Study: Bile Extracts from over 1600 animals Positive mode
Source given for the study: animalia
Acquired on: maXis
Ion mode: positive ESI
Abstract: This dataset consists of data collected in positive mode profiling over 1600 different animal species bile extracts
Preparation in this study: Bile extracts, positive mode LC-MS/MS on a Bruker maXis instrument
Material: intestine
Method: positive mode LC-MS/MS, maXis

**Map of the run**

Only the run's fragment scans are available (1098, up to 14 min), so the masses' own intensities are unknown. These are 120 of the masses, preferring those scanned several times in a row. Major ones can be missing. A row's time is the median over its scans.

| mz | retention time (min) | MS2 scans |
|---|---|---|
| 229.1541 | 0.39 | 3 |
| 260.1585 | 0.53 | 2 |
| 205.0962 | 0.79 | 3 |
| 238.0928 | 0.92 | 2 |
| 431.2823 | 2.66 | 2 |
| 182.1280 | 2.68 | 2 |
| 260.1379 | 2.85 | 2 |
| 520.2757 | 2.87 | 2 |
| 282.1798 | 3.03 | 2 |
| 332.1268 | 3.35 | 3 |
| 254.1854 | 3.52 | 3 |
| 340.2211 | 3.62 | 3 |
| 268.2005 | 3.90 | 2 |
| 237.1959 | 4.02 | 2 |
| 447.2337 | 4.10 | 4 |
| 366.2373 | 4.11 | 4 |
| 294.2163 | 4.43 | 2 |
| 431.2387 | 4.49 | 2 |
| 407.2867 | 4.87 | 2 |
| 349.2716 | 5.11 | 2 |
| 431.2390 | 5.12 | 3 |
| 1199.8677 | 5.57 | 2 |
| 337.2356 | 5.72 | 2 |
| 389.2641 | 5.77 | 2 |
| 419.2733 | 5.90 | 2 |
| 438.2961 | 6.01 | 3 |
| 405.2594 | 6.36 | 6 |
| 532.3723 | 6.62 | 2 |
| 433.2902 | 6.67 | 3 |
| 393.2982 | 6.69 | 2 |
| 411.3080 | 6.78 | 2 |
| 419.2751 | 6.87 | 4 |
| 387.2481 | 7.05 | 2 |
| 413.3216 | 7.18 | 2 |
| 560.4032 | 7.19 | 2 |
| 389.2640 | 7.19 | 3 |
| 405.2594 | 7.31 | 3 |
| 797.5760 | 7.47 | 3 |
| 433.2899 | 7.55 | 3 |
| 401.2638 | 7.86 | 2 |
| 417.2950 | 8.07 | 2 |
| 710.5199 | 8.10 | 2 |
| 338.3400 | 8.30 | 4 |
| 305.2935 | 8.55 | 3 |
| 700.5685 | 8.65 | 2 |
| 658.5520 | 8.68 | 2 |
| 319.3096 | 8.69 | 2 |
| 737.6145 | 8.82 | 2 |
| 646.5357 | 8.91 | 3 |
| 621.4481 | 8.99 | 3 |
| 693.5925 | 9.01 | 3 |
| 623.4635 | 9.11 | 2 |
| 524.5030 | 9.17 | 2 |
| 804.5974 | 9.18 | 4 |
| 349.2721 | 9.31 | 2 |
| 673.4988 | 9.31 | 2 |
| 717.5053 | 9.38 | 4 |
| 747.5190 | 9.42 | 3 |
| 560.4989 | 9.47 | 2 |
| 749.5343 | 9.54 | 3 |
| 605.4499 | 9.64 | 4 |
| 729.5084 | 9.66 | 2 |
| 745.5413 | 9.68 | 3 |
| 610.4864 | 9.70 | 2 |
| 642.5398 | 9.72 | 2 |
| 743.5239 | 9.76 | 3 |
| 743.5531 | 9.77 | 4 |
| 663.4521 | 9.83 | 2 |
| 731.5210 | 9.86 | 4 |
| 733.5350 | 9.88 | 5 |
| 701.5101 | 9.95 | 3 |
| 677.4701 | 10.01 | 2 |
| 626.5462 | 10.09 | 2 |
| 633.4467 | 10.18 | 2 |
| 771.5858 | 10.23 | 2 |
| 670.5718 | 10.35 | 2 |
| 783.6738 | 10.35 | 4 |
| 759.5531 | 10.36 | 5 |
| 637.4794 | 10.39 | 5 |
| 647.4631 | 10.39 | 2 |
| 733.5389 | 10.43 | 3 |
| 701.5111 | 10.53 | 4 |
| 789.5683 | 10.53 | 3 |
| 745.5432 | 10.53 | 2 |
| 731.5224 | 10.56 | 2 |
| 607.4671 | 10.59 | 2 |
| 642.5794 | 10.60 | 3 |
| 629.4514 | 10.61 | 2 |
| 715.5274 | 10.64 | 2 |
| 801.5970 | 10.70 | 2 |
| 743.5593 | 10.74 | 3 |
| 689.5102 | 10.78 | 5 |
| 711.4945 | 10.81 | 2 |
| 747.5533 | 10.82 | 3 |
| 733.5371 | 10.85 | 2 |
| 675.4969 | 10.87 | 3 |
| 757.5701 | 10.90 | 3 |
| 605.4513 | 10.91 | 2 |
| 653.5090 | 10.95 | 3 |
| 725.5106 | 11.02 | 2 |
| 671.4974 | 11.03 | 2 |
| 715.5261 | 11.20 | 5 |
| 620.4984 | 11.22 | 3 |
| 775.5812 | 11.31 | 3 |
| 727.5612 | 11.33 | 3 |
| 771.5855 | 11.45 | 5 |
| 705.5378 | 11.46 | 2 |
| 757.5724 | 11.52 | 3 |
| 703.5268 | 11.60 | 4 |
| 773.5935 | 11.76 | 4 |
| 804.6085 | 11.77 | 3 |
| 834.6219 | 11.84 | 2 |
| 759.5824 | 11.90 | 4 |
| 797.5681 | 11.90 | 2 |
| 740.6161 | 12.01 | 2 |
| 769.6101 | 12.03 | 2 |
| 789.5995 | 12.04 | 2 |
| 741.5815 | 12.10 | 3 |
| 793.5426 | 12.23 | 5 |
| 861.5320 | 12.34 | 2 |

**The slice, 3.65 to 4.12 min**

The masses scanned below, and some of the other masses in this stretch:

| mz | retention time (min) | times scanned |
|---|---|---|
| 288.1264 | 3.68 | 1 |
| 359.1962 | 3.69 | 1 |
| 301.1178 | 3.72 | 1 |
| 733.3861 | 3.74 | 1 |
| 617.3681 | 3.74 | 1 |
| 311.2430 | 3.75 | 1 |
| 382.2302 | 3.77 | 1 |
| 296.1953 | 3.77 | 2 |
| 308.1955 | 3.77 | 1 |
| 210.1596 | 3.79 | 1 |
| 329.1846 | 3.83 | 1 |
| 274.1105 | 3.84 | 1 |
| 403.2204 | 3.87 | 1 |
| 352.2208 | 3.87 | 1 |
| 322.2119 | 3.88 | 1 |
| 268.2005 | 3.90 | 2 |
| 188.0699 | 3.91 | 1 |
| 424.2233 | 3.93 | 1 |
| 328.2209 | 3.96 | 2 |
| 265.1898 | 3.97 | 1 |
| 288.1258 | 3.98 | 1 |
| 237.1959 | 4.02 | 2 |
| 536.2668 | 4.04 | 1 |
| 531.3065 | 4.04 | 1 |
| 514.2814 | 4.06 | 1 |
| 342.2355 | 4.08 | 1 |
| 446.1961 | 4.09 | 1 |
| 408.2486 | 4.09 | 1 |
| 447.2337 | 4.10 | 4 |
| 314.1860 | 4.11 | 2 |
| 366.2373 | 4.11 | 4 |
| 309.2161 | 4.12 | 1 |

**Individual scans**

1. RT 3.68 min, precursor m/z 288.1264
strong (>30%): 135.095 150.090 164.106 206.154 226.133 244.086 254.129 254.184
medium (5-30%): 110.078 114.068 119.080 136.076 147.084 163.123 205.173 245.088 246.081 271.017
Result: Neutral losses: C3H6 to 246.081.

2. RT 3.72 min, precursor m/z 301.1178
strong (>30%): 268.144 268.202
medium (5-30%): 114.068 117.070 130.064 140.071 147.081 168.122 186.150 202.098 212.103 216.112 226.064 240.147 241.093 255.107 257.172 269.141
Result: The ion is C16H17N2O4+. A better scan would help confirm this. Much of the strong signal is not assigned to this ion.

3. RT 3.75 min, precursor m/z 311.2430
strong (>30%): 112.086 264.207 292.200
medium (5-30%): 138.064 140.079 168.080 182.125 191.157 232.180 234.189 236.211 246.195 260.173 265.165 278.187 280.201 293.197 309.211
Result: Neutral losses: CH5N to 280.201.

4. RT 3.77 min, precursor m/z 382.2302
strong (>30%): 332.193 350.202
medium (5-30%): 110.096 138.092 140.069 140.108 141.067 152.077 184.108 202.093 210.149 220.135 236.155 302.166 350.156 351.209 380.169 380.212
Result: Neutral losses: CH4O to 350.202. Low-mass fragments fit 110.096 C7H12N+.

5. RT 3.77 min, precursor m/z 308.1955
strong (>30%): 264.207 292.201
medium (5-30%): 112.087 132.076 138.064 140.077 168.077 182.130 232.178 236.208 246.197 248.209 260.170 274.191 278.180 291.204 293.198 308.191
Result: Candidate ion formulas, none certain: C16H26N3O3+ 0.80. Top candidate: [M+H]+ of C16H25N3O3. Neutral losses: CO2 to 264.207.

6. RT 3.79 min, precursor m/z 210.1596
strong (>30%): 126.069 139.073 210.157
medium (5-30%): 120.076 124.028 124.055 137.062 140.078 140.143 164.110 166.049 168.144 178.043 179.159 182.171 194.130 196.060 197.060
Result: Low-mass fragments fit 140.143 C9H18N+.

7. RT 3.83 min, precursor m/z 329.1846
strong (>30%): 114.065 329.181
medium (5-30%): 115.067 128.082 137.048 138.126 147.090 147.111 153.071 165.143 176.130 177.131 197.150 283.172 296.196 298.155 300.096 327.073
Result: The ion is C19H25N2O3+. A better scan would help confirm this. Much of the strong signal is not assigned to this ion.

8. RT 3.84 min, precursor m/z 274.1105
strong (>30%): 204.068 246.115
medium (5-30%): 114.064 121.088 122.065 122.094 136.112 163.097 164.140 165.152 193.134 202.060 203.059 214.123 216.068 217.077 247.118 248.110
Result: Neutral losses: CO to 246.115. Low-mass fragments fit 136.112 C9H14N+.

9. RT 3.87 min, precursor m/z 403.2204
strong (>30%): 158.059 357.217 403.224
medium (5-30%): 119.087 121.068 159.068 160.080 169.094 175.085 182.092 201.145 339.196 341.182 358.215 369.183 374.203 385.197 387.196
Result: Tentative composition C18H37NaO6P+. Another ion of the same compound would help confirm this.

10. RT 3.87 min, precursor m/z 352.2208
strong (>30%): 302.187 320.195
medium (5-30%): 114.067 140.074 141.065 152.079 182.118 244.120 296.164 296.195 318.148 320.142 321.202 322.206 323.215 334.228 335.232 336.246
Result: Neutral losses: CH4O to 320.195.

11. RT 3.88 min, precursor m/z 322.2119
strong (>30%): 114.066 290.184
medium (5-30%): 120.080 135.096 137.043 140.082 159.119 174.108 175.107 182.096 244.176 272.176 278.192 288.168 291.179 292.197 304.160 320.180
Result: Candidate ion formulas, none certain: C17H28N3O3+ 0.67. Top candidate: [M+H]+ of C17H27N3O3. Neutral losses: CH4O to 290.184.

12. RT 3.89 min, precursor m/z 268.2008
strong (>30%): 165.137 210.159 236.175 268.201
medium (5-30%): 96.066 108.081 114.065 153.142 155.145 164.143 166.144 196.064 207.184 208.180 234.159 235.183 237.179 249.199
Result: Likely formula C14H25N3O2 ([M+H]+, ion C14H26N3O2+). A better scan would help confirm this.

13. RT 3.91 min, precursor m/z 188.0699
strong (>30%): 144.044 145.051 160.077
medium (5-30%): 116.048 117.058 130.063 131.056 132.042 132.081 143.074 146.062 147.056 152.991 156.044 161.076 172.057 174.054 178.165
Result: The ion is C11H10NO2+.

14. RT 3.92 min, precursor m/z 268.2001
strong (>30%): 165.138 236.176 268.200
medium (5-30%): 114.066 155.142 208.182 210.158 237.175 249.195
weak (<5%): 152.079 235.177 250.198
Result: Likely formula C14H25N3O2 ([M+H]+, ion C14H26N3O2+).

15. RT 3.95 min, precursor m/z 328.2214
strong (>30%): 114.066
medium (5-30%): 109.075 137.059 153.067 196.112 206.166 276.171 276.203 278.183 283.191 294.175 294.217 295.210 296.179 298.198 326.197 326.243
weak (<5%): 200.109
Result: Candidate ion formulas, none certain: C16H30N3O4+ 0.11.

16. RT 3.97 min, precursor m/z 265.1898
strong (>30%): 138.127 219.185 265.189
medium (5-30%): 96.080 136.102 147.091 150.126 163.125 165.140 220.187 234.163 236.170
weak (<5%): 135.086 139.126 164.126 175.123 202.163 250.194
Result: Tentative composition C15H25N2O2+.

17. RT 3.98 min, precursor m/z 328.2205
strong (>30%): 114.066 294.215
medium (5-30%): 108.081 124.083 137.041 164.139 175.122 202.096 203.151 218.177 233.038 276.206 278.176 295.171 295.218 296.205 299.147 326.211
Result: Candidate ion formulas, none certain: C16H30N3O4+ 0.11. Low-mass fragments fit 108.081 C7H10N+.

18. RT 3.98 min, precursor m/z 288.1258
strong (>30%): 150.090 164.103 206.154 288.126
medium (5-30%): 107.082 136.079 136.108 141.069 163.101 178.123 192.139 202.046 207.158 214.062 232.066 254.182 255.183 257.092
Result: Candidate ion formulas, none certain: C13H22NO4S+ 0.16.

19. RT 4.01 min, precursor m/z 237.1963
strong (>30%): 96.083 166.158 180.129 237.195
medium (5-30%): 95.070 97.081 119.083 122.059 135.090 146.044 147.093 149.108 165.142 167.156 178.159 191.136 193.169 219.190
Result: Likely formula C14H24N2O ([M+H]+, ion C14H25N2O+). A better scan would help confirm this.

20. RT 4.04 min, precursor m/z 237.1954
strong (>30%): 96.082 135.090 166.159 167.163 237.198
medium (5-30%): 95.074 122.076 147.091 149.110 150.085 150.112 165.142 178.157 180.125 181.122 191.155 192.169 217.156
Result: Low-mass fragments fit 166.159 C11H20N+, 96.082 C6H10N+.

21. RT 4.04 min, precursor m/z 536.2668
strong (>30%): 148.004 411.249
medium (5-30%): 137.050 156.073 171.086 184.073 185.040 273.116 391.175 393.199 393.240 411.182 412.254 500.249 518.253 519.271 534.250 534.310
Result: Tentative composition C26H43NNaO7S+. Likely class: Steroids and steroid derivatives.

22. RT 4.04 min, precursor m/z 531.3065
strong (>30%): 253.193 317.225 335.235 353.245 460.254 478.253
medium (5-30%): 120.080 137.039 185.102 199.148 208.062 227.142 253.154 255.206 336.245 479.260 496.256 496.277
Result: Tentatively CC(CCC(=O)NCCS(=O)(=O)O)C1CCC2C3C(O)CC4CC(=O)CCC4(C)C3CC(O)C12C or a related isomer (C26H43NO7S, [M+NH4]+). Likely class: Steroids and steroid derivatives.

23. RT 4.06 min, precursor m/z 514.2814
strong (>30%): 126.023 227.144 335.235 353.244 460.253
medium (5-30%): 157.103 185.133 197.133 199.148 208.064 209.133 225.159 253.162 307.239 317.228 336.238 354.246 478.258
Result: Comes out with scan 22, and the two masses fit one molecule, C26H43NO7S, as [M+NH4]+ there and [M+H]+ here. From this scan alone: Tentatively 7-oxo-taurodeoxycholate, CC(CCC(=O)NCCS(=O)(=O)O)C1CCC2C3C(=O)CC4CC(O)CCC4(C)C3CC(O)C12C (C26H43NO7S, [M+H]+). Likely class: Steroids and steroid derivatives.
Ranked candidates for C26H43NO7S [M+H]+:
68% 7-oxo-taurodeoxycholate, CC(CCC(=O)NCCS(=O)(=O)O)C1CCC2C3C(=O)CC4CC(O)CCC4(C)C3CC(O)C12C
32% something else

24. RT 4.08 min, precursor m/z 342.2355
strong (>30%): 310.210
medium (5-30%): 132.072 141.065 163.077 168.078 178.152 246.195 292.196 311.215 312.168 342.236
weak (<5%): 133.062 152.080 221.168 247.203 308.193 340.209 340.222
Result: Candidate ion formulas, none certain: C17H32N3O4+ 0.18. Neutral losses: CH4O to 310.210.

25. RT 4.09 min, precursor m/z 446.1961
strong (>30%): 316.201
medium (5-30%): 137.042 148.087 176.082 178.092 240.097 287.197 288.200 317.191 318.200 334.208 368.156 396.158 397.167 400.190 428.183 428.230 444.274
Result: Candidate ion formulas, none certain: C19H32N3O7S+ 0.19. Neutral losses: H2O to 428.183, CH2O2 to 400.190.

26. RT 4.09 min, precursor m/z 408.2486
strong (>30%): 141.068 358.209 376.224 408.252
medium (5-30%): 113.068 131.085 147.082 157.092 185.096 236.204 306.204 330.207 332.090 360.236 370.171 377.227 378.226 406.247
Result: Neutral losses: CH4O to 376.224. Low-mass fragments fit 131.085 C10H11+.

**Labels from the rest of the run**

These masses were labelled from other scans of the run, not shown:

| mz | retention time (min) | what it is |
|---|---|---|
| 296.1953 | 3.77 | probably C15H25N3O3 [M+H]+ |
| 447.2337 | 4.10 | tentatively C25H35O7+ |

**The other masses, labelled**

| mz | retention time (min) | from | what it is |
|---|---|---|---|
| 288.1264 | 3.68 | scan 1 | unlabelled |
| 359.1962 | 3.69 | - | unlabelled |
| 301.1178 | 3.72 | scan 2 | probably C16H17N2O4+ (the spectrum may be mixed) |
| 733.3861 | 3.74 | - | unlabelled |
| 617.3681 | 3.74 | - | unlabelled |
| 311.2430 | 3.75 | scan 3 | unlabelled |
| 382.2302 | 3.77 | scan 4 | unlabelled |
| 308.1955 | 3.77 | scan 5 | unlabelled |
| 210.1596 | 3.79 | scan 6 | unlabelled |
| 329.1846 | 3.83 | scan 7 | probably C19H25N2O3+ (the spectrum may be mixed) |
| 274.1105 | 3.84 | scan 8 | unlabelled |
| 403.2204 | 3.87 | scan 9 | tentatively C18H37NaO6P+ |
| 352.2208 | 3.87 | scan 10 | unlabelled |
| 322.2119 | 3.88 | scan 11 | unlabelled |
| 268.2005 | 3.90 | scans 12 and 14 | probably C14H25N3O2 [M+H]+ |
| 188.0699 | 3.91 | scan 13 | C11H10NO2+ |
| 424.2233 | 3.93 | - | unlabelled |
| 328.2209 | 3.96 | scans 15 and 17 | unlabelled |
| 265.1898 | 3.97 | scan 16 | tentatively C15H25N2O2+ |
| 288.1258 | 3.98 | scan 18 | unlabelled |
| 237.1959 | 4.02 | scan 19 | probably C14H24N2O [M+H]+ |
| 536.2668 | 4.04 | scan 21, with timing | probably [M+Na]+ of the molecule that gives 514.2814 (tentatively 7-oxo-taurodeoxycholate) |
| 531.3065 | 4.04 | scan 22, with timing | tentatively CC(CCC(=O)NCCS(=O)(=O)O)C1CCC2C3C(O)CC4CC(=O)CCC4(C)C3CC(O)C12C or an isomer, C26H43NO7S [M+NH4]+, though it may just be [M+NH4]+ of the molecule that gives 514.2814 (tentatively 7-oxo-taurodeoxycholate) |
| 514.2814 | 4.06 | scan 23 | tentatively 7-oxo-taurodeoxycholate, C26H43NO7S [M+H]+ |
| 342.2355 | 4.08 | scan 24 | unlabelled |
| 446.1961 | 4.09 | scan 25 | unlabelled |
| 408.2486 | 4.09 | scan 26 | unlabelled |
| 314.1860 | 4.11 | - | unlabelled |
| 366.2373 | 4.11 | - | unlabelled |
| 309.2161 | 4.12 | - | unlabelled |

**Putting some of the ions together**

- At 4.06 min, 2 masses probably come from one molecule, tentatively 7-oxo-taurodeoxycholate (C26H43NO7S): 514.2814 [M+H]+ and 536.2668 [M+Na]+.